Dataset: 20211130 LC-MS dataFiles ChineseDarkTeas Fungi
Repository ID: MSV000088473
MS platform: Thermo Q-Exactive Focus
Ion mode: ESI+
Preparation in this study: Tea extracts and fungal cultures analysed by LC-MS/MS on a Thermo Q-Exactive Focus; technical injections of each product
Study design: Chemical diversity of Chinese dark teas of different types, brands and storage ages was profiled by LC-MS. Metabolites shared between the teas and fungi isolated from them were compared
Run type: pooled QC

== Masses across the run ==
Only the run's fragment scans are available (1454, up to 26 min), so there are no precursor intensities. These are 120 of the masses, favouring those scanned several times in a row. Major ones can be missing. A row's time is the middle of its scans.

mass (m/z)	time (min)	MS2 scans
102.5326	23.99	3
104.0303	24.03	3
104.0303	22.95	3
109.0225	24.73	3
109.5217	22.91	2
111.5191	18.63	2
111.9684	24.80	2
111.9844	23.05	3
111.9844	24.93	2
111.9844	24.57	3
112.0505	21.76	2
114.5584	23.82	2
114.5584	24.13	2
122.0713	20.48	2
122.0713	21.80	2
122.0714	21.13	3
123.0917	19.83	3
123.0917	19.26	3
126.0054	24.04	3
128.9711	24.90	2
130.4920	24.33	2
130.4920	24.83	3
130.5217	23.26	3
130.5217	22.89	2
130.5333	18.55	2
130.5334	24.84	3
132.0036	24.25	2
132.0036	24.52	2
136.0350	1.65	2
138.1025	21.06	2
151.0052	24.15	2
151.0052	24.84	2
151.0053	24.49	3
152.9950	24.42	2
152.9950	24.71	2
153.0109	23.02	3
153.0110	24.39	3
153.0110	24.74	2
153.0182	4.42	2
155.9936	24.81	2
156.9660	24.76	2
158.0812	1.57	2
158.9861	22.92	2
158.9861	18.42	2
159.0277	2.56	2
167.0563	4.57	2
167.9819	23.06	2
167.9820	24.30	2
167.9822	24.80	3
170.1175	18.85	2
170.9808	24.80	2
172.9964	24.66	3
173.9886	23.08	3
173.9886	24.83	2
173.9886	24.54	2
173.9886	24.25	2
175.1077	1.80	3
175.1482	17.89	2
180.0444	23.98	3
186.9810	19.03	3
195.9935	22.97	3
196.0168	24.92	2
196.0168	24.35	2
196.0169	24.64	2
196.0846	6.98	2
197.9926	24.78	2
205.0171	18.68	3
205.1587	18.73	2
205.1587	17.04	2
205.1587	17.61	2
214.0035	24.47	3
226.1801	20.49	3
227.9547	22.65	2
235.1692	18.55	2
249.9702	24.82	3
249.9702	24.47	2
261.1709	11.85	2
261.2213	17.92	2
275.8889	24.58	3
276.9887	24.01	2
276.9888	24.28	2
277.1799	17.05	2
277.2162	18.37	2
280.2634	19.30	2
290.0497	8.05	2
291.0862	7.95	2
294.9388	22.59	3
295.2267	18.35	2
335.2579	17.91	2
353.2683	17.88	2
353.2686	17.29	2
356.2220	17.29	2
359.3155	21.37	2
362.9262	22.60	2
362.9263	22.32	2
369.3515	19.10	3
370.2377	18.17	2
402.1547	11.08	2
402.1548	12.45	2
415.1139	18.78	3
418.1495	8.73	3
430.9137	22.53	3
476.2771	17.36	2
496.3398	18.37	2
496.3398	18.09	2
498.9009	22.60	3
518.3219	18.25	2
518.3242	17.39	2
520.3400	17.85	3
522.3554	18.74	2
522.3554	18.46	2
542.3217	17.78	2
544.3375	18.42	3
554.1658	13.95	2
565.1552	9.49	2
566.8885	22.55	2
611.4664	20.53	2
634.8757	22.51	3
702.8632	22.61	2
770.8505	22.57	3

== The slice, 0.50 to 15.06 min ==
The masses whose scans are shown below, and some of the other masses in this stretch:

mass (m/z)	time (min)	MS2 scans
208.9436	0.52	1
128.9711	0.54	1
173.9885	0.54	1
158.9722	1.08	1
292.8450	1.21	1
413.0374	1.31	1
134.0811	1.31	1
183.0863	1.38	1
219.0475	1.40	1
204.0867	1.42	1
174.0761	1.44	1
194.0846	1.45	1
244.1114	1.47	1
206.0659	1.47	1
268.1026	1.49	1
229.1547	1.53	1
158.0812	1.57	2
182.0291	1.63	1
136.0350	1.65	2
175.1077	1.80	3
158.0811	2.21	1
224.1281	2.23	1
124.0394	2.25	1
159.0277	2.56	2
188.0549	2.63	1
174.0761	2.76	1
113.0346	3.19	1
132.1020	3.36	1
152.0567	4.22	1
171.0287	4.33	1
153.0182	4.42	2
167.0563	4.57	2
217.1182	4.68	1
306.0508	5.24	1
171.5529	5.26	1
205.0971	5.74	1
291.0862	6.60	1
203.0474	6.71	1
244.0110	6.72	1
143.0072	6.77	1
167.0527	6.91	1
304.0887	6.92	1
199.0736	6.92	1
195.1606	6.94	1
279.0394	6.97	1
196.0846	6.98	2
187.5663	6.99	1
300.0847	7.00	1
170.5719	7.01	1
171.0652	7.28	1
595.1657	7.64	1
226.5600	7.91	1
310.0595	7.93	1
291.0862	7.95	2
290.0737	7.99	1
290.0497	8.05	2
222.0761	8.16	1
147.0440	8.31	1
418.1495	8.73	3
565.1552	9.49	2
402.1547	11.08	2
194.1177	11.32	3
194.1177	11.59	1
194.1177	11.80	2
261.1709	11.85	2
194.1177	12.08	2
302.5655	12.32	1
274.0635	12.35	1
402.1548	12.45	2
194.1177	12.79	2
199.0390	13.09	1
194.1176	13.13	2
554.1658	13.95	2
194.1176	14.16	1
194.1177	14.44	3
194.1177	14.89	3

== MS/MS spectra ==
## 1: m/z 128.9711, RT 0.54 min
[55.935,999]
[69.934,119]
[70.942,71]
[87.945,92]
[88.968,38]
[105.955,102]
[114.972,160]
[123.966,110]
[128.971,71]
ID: Reads as inorganic or metal-containing ion.

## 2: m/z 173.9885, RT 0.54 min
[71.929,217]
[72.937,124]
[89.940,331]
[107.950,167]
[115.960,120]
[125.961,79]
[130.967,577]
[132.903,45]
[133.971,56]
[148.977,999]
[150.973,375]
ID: Reads as inorganic or metal-containing ion.

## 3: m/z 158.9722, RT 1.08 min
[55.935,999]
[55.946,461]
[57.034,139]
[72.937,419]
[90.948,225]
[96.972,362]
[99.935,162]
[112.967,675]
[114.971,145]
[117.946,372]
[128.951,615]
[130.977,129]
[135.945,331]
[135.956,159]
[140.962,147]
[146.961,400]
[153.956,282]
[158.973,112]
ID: Reads as inorganic or metal-containing ion.

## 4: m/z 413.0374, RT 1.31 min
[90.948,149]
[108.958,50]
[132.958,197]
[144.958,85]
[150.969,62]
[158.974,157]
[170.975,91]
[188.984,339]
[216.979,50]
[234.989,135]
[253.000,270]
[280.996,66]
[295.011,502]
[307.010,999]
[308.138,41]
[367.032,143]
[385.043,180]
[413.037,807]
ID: Tentative formulas, best first: C11H20NaO11P2+, score 0.23. Mass differences fit CO to 385.043, CH2O2 to 367.032.

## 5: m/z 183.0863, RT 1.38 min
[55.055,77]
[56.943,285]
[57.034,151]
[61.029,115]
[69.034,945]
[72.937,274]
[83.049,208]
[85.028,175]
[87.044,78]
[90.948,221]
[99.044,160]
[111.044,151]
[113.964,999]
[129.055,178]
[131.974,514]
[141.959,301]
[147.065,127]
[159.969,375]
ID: Composition C6H15O6+; not identified further. Some main peaks are unassigned, so the spectrum may be mixed.

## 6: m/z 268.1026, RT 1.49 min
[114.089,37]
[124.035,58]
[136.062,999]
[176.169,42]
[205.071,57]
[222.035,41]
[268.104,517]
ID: Composition C9H18NO8+; not identified further. A better scan would help confirm this. Some main peaks are unassigned, so the spectrum may be mixed.

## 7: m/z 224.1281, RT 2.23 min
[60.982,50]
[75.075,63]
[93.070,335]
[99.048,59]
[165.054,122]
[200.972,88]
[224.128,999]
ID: Tentative composition C12H18NO3+.
Peak assignments:
  93.070: C7H9+
  165.054: C9H9O3+ (loss of C3H9N)
  224.128: C12H18NO3+ precursor

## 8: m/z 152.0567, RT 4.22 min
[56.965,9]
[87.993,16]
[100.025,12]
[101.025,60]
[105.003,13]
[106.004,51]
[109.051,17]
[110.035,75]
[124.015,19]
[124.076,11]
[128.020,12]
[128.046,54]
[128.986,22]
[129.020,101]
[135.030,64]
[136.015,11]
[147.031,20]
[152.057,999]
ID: Composition C5H6N5O+; not identified further.

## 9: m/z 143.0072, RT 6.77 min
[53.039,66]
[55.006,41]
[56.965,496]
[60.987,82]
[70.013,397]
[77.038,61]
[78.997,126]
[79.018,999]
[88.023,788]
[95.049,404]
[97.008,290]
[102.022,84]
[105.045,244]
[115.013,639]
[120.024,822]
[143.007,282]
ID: Mass differences fit CO to 115.013.

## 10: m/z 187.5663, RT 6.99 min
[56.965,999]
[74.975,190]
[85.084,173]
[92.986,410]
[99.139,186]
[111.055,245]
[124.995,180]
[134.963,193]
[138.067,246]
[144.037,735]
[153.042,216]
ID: No annotation.

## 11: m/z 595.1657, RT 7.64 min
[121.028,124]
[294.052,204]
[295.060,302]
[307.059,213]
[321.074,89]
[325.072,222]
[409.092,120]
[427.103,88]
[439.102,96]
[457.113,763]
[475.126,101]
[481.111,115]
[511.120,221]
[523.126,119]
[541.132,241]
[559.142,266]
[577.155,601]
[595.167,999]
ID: Composition C27H31O15+; not identified further.
Peak assignments:
  121.028: C7H5O2+
  294.052: C17H10O5+•
  295.060: C17H11O5+
  325.072: C18H13O6+
  427.103: C22H19O9+
  457.113: C23H21O10+
  577.155: C27H29O14+ (loss of H2O)
  595.167: C27H31O15+ precursor

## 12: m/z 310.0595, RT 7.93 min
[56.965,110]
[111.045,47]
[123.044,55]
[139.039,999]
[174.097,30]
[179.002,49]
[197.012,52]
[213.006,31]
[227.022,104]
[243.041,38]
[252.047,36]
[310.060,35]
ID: Low-mass fragments fit 139.039 C7H7O3+, 123.044 C7H7O2+.

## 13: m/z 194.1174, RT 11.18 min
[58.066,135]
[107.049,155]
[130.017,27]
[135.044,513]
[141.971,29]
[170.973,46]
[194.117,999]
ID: C11H16NO2+; most likely C11H16NO2 as [M]+. No structure assigned.
Peak assignments:
  58.066: C3H8N+
  107.049: C7H7O+ (loss of C4H9NO)
  135.044: C8H7O2+ (loss of C3H9N)
  194.117: C11H16NO2+ precursor
Possible structures for C11H16NO2 [M]+ (probability):
  (4-carboxyphenyl)methyl-trimethylazanium, C[N+](C)(C)Cc1ccc(C(=O)O)cc1: 0.52
  (3-carboxyphenyl)methyl-trimethylazanium, C[N+](C)(C)Cc1cccc(C(=O)O)c1: 0.06
  none of these: 0.42

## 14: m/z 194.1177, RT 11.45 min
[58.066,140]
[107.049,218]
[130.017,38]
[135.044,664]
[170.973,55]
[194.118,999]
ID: C11H16NO2+; most likely C11H16NO2 as [M]+. No structure assigned.
Peak assignments:
  58.066: C3H8N+
  107.049: C7H7O+ (loss of C4H9NO)
  135.044: C8H7O2+ (loss of C3H9N)
  194.118: C11H16NO2+ precursor
Possible structures for C11H16NO2 [M]+ (probability):
  (4-carboxyphenyl)methyl-trimethylazanium, C[N+](C)(C)Cc1ccc(C(=O)O)cc1: 0.52
  (3-carboxyphenyl)methyl-trimethylazanium, C[N+](C)(C)Cc1cccc(C(=O)O)c1: 0.06
  none of these: 0.42

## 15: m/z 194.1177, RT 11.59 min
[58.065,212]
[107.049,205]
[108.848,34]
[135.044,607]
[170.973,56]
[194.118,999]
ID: C11H16NO2+; most likely C11H16NO2 as [M]+. No structure assigned.
Peak assignments:
  58.065: C3H8N+
  107.049: C7H7O+ (loss of C4H9NO)
  135.044: C8H7O2+ (loss of C3H9N)
  194.118: C11H16NO2+ precursor
Possible structures for C11H16NO2 [M]+ (probability):
  (4-carboxyphenyl)methyl-trimethylazanium, C[N+](C)(C)Cc1ccc(C(=O)O)cc1: 0.52
  (3-carboxyphenyl)methyl-trimethylazanium, C[N+](C)(C)Cc1cccc(C(=O)O)c1: 0.06
  none of these: 0.42

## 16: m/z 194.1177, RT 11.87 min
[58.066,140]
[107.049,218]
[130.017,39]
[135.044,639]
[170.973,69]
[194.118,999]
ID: C11H16NO2+; most likely C11H16NO2 as [M]+. No structure assigned.
Peak assignments:
  58.066: C3H8N+
  107.049: C7H7O+ (loss of C4H9NO)
  135.044: C8H7O2+ (loss of C3H9N)
  194.118: C11H16NO2+ precursor
Possible structures for C11H16NO2 [M]+ (probability):
  (4-carboxyphenyl)methyl-trimethylazanium, C[N+](C)(C)Cc1ccc(C(=O)O)cc1: 0.51
  (3-carboxyphenyl)methyl-trimethylazanium, C[N+](C)(C)Cc1cccc(C(=O)O)c1: 0.06
  none of these: 0.43

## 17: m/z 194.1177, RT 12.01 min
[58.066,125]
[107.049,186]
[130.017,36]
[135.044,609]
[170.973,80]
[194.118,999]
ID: C11H16NO2+; most likely C11H16NO2 as [M]+. No structure assigned.
Peak assignments:
  58.066: C3H8N+
  107.049: C7H7O+ (loss of C4H9NO)
  135.044: C8H7O2+ (loss of C3H9N)
  194.118: C11H16NO2+ precursor
Possible structures for C11H16NO2 [M]+ (probability):
  (4-carboxyphenyl)methyl-trimethylazanium, C[N+](C)(C)Cc1ccc(C(=O)O)cc1: 0.52
  (3-carboxyphenyl)methyl-trimethylazanium, C[N+](C)(C)Cc1cccc(C(=O)O)c1: 0.06
  none of these: 0.42

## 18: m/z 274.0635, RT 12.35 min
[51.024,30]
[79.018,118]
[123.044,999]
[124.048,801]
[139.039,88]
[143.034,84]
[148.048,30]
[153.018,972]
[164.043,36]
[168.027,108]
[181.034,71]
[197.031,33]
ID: Low-mass fragments fit 79.018 C5H3O+.

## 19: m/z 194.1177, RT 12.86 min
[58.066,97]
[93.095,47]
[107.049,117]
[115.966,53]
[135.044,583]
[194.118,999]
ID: C11H16NO2+; most likely C11H16NO2 as [M]+. No structure assigned.
Peak assignments:
  58.066: C3H8N+
  107.049: C7H7O+ (loss of C4H9NO)
  135.044: C8H7O2+ (loss of C3H9N)
  194.118: C11H16NO2+ precursor
Possible structures for C11H16NO2 [M]+ (probability):
  (4-carboxyphenyl)methyl-trimethylazanium, C[N+](C)(C)Cc1ccc(C(=O)O)cc1: 0.52
  (3-carboxyphenyl)methyl-trimethylazanium, C[N+](C)(C)Cc1cccc(C(=O)O)c1: 0.06
  none of these: 0.42

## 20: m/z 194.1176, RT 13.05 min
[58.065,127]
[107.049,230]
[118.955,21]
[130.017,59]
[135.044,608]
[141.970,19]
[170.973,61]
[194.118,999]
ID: C11H16NO2+; most likely C11H16NO2 as [M]+. No structure assigned.
Peak assignments:
  58.065: C3H8N+
  107.049: C7H7O+ (loss of C4H9NO)
  135.044: C8H7O2+ (loss of C3H9N)
  194.118: C11H16NO2+ precursor
Possible structures for C11H16NO2 [M]+ (probability):
  (4-carboxyphenyl)methyl-trimethylazanium, C[N+](C)(C)Cc1ccc(C(=O)O)cc1: 0.51
  (3-carboxyphenyl)methyl-trimethylazanium, C[N+](C)(C)Cc1cccc(C(=O)O)c1: 0.06
  none of these: 0.43

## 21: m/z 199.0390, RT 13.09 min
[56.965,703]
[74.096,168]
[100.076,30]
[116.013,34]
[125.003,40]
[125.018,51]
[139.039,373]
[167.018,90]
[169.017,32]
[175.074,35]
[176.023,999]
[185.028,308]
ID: Not annotated.

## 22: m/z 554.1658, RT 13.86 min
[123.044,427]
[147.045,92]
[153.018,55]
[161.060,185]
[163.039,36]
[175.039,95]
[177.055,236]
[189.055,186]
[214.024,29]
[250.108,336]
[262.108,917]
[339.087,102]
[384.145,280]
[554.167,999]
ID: Tentatively Purines I-IV gallate, CCN1C(=O)CCC1c1c(O)cc(O)c2c1OC(c1ccc(O)c(O)c1)C(OC(=O)c1cc(O)c(O)c(O)c1)C2 (C28H27NO11, [M+H]+). Class: Flavonoids.
Peak assignments:
  123.044: C7H7O2+
  147.045: C9H7O2+
  153.018: C7H5O4+
  161.060: C10H9O2+
  175.039: C10H7O3+
  177.055: C10H9O3+
  189.055: C11H9O3+
  250.108: C13H16NO4+
  262.108: C14H16NO4+
  339.087: C19H15O6+
  384.145: C21H22NO6+
  554.167: C28H28NO11+ precursor
Possible structures for C28H27NO11 [M+H]+ (probability):
  Purines I-IV gallate, CCN1C(=O)CCC1c1c(O)cc(O)c2c1OC(c1ccc(O)c(O)c1)C(OC(=O)c1cc(O)c(O)c(O)c1)C2: 0.60
  none of these: 0.40

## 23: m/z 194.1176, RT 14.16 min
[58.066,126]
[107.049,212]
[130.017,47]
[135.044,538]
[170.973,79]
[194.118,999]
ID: C11H16NO2+; most likely C11H16NO2 as [M]+. No structure assigned.
Peak assignments:
  58.066: C3H8N+
  107.049: C7H7O+ (loss of C4H9NO)
  135.044: C8H7O2+ (loss of C3H9N)
  194.118: C11H16NO2+ precursor
Possible structures for C11H16NO2 [M]+ (probability):
  (4-carboxyphenyl)methyl-trimethylazanium, C[N+](C)(C)Cc1ccc(C(=O)O)cc1: 0.51
  (3-carboxyphenyl)methyl-trimethylazanium, C[N+](C)(C)Cc1cccc(C(=O)O)c1: 0.06
  none of these: 0.43

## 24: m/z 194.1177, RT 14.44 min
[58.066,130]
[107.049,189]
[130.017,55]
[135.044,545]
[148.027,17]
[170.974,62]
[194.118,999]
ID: C11H16NO2+; most likely C11H16NO2 as [M]+. No structure assigned.
Peak assignments:
  58.066: C3H8N+
  107.049: C7H7O+ (loss of C4H9NO)
  135.044: C8H7O2+ (loss of C3H9N)
  194.118: C11H16NO2+ precursor
Possible structures for C11H16NO2 [M]+ (probability):
  (4-carboxyphenyl)methyl-trimethylazanium, C[N+](C)(C)Cc1ccc(C(=O)O)cc1: 0.51
  (3-carboxyphenyl)methyl-trimethylazanium, C[N+](C)(C)Cc1cccc(C(=O)O)c1: 0.06
  none of these: 0.43

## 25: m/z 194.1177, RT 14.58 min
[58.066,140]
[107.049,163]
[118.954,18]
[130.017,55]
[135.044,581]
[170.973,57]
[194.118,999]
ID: C11H16NO2+; most likely C11H16NO2 as [M]+. No structure assigned.
Peak assignments:
  58.066: C3H8N+
  107.049: C7H7O+ (loss of C4H9NO)
  135.044: C8H7O2+ (loss of C3H9N)
  194.118: C11H16NO2+ precursor
Possible structures for C11H16NO2 [M]+ (probability):
  (4-carboxyphenyl)methyl-trimethylazanium, C[N+](C)(C)Cc1ccc(C(=O)O)cc1: 0.51
  (3-carboxyphenyl)methyl-trimethylazanium, C[N+](C)(C)Cc1cccc(C(=O)O)c1: 0.06
  none of these: 0.43

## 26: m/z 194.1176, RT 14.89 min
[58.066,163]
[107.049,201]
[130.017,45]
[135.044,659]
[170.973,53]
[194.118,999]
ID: C11H16NO2+; most likely C11H16NO2 as [M]+. No structure assigned.
Peak assignments:
  58.066: C3H8N+
  107.049: C7H7O+ (loss of C4H9NO)
  135.044: C8H7O2+ (loss of C3H9N)
  194.118: C11H16NO2+ precursor
Possible structures for C11H16NO2 [M]+ (probability):
  (4-carboxyphenyl)methyl-trimethylazanium, C[N+](C)(C)Cc1ccc(C(=O)O)cc1: 0.52
  (3-carboxyphenyl)methyl-trimethylazanium, C[N+](C)(C)Cc1cccc(C(=O)O)c1: 0.06
  none of these: 0.42

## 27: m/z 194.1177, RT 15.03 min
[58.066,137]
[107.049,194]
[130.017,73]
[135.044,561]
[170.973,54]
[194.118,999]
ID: C11H16NO2+; most likely C11H16NO2 as [M]+. No structure assigned.
Peak assignments:
  58.066: C3H8N+
  107.049: C7H7O+ (loss of C4H9NO)
  135.044: C8H7O2+ (loss of C3H9N)
  194.118: C11H16NO2+ precursor
Possible structures for C11H16NO2 [M]+ (probability):
  (4-carboxyphenyl)methyl-trimethylazanium, C[N+](C)(C)Cc1ccc(C(=O)O)cc1: 0.51
  (3-carboxyphenyl)methyl-trimethylazanium, C[N+](C)(C)Cc1cccc(C(=O)O)c1: 0.06
  none of these: 0.43

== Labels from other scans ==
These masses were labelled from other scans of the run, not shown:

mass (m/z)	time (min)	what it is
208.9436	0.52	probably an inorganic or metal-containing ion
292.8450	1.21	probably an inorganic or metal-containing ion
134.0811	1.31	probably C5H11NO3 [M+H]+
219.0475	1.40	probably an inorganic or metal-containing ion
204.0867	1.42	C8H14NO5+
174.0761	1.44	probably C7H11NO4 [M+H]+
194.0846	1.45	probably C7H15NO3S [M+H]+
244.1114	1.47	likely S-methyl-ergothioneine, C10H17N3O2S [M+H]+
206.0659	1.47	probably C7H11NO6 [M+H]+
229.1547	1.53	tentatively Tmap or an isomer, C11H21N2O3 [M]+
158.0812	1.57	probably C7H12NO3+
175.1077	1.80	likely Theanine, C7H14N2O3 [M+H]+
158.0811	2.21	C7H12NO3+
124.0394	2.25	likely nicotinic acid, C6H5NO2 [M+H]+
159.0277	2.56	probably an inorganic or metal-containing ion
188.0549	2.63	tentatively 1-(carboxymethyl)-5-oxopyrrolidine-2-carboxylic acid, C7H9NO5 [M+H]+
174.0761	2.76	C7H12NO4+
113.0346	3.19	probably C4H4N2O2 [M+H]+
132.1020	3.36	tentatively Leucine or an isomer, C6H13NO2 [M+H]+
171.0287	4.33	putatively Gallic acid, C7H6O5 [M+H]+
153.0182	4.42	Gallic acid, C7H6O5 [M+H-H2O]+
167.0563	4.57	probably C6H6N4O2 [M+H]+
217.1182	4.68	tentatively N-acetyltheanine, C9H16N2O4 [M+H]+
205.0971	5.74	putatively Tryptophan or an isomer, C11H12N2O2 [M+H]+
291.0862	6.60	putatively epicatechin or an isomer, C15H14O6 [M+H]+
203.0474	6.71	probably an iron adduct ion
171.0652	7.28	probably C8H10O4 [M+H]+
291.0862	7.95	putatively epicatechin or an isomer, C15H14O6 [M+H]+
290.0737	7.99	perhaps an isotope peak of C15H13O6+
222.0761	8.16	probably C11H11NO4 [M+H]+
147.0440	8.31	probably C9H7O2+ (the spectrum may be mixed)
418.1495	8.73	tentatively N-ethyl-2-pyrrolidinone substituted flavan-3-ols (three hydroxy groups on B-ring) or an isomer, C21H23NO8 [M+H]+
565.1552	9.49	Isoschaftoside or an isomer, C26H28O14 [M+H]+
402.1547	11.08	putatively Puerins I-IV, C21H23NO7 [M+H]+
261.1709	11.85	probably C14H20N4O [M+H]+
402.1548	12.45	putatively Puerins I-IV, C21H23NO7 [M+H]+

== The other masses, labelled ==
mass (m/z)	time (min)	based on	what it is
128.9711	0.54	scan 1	probably an inorganic or metal-containing ion
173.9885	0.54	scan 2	probably an inorganic or metal-containing ion
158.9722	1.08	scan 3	probably an inorganic or metal-containing ion
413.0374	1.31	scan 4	not assigned
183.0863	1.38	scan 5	probably C6H15O6+ (the spectrum may be mixed)
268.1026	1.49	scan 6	probably C9H18NO8+ (the spectrum may be mixed)
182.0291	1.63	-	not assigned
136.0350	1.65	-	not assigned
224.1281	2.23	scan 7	tentatively C12H18NO3+
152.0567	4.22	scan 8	probably C5H6N5O+
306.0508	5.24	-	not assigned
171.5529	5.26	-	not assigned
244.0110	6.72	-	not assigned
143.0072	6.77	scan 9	not assigned
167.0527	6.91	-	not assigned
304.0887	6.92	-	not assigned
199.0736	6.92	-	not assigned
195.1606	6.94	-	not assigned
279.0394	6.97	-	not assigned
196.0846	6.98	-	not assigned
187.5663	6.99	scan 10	not assigned
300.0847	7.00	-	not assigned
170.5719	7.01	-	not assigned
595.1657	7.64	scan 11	C27H31O15+
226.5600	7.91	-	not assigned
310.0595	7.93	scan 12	not assigned
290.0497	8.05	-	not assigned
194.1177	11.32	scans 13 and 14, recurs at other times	probably C11H16NO2 [M]+ (perhaps background, or a peak's tail)
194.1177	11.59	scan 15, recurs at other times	probably C11H16NO2 [M]+ (perhaps background, or a peak's tail)
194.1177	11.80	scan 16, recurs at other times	probably C11H16NO2 [M]+ (perhaps background, or a peak's tail)
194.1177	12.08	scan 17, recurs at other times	probably C11H16NO2 [M]+ (perhaps background, or a peak's tail)
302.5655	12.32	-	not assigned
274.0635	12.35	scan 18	not assigned
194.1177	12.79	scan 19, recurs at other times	probably C11H16NO2 [M]+ (perhaps background, or a peak's tail)
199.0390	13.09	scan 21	not assigned
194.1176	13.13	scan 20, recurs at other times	probably C11H16NO2 [M]+ (perhaps background, or a peak's tail)
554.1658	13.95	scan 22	tentatively Purines I-IV gallate, C28H27NO11 [M+H]+
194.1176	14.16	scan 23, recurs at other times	probably C11H16NO2 [M]+ (perhaps background, or a peak's tail)
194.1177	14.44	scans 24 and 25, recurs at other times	probably C11H16NO2 [M]+ (perhaps background, or a peak's tail)
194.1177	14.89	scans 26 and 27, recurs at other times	probably C11H16NO2 [M]+ (perhaps background, or a peak's tail)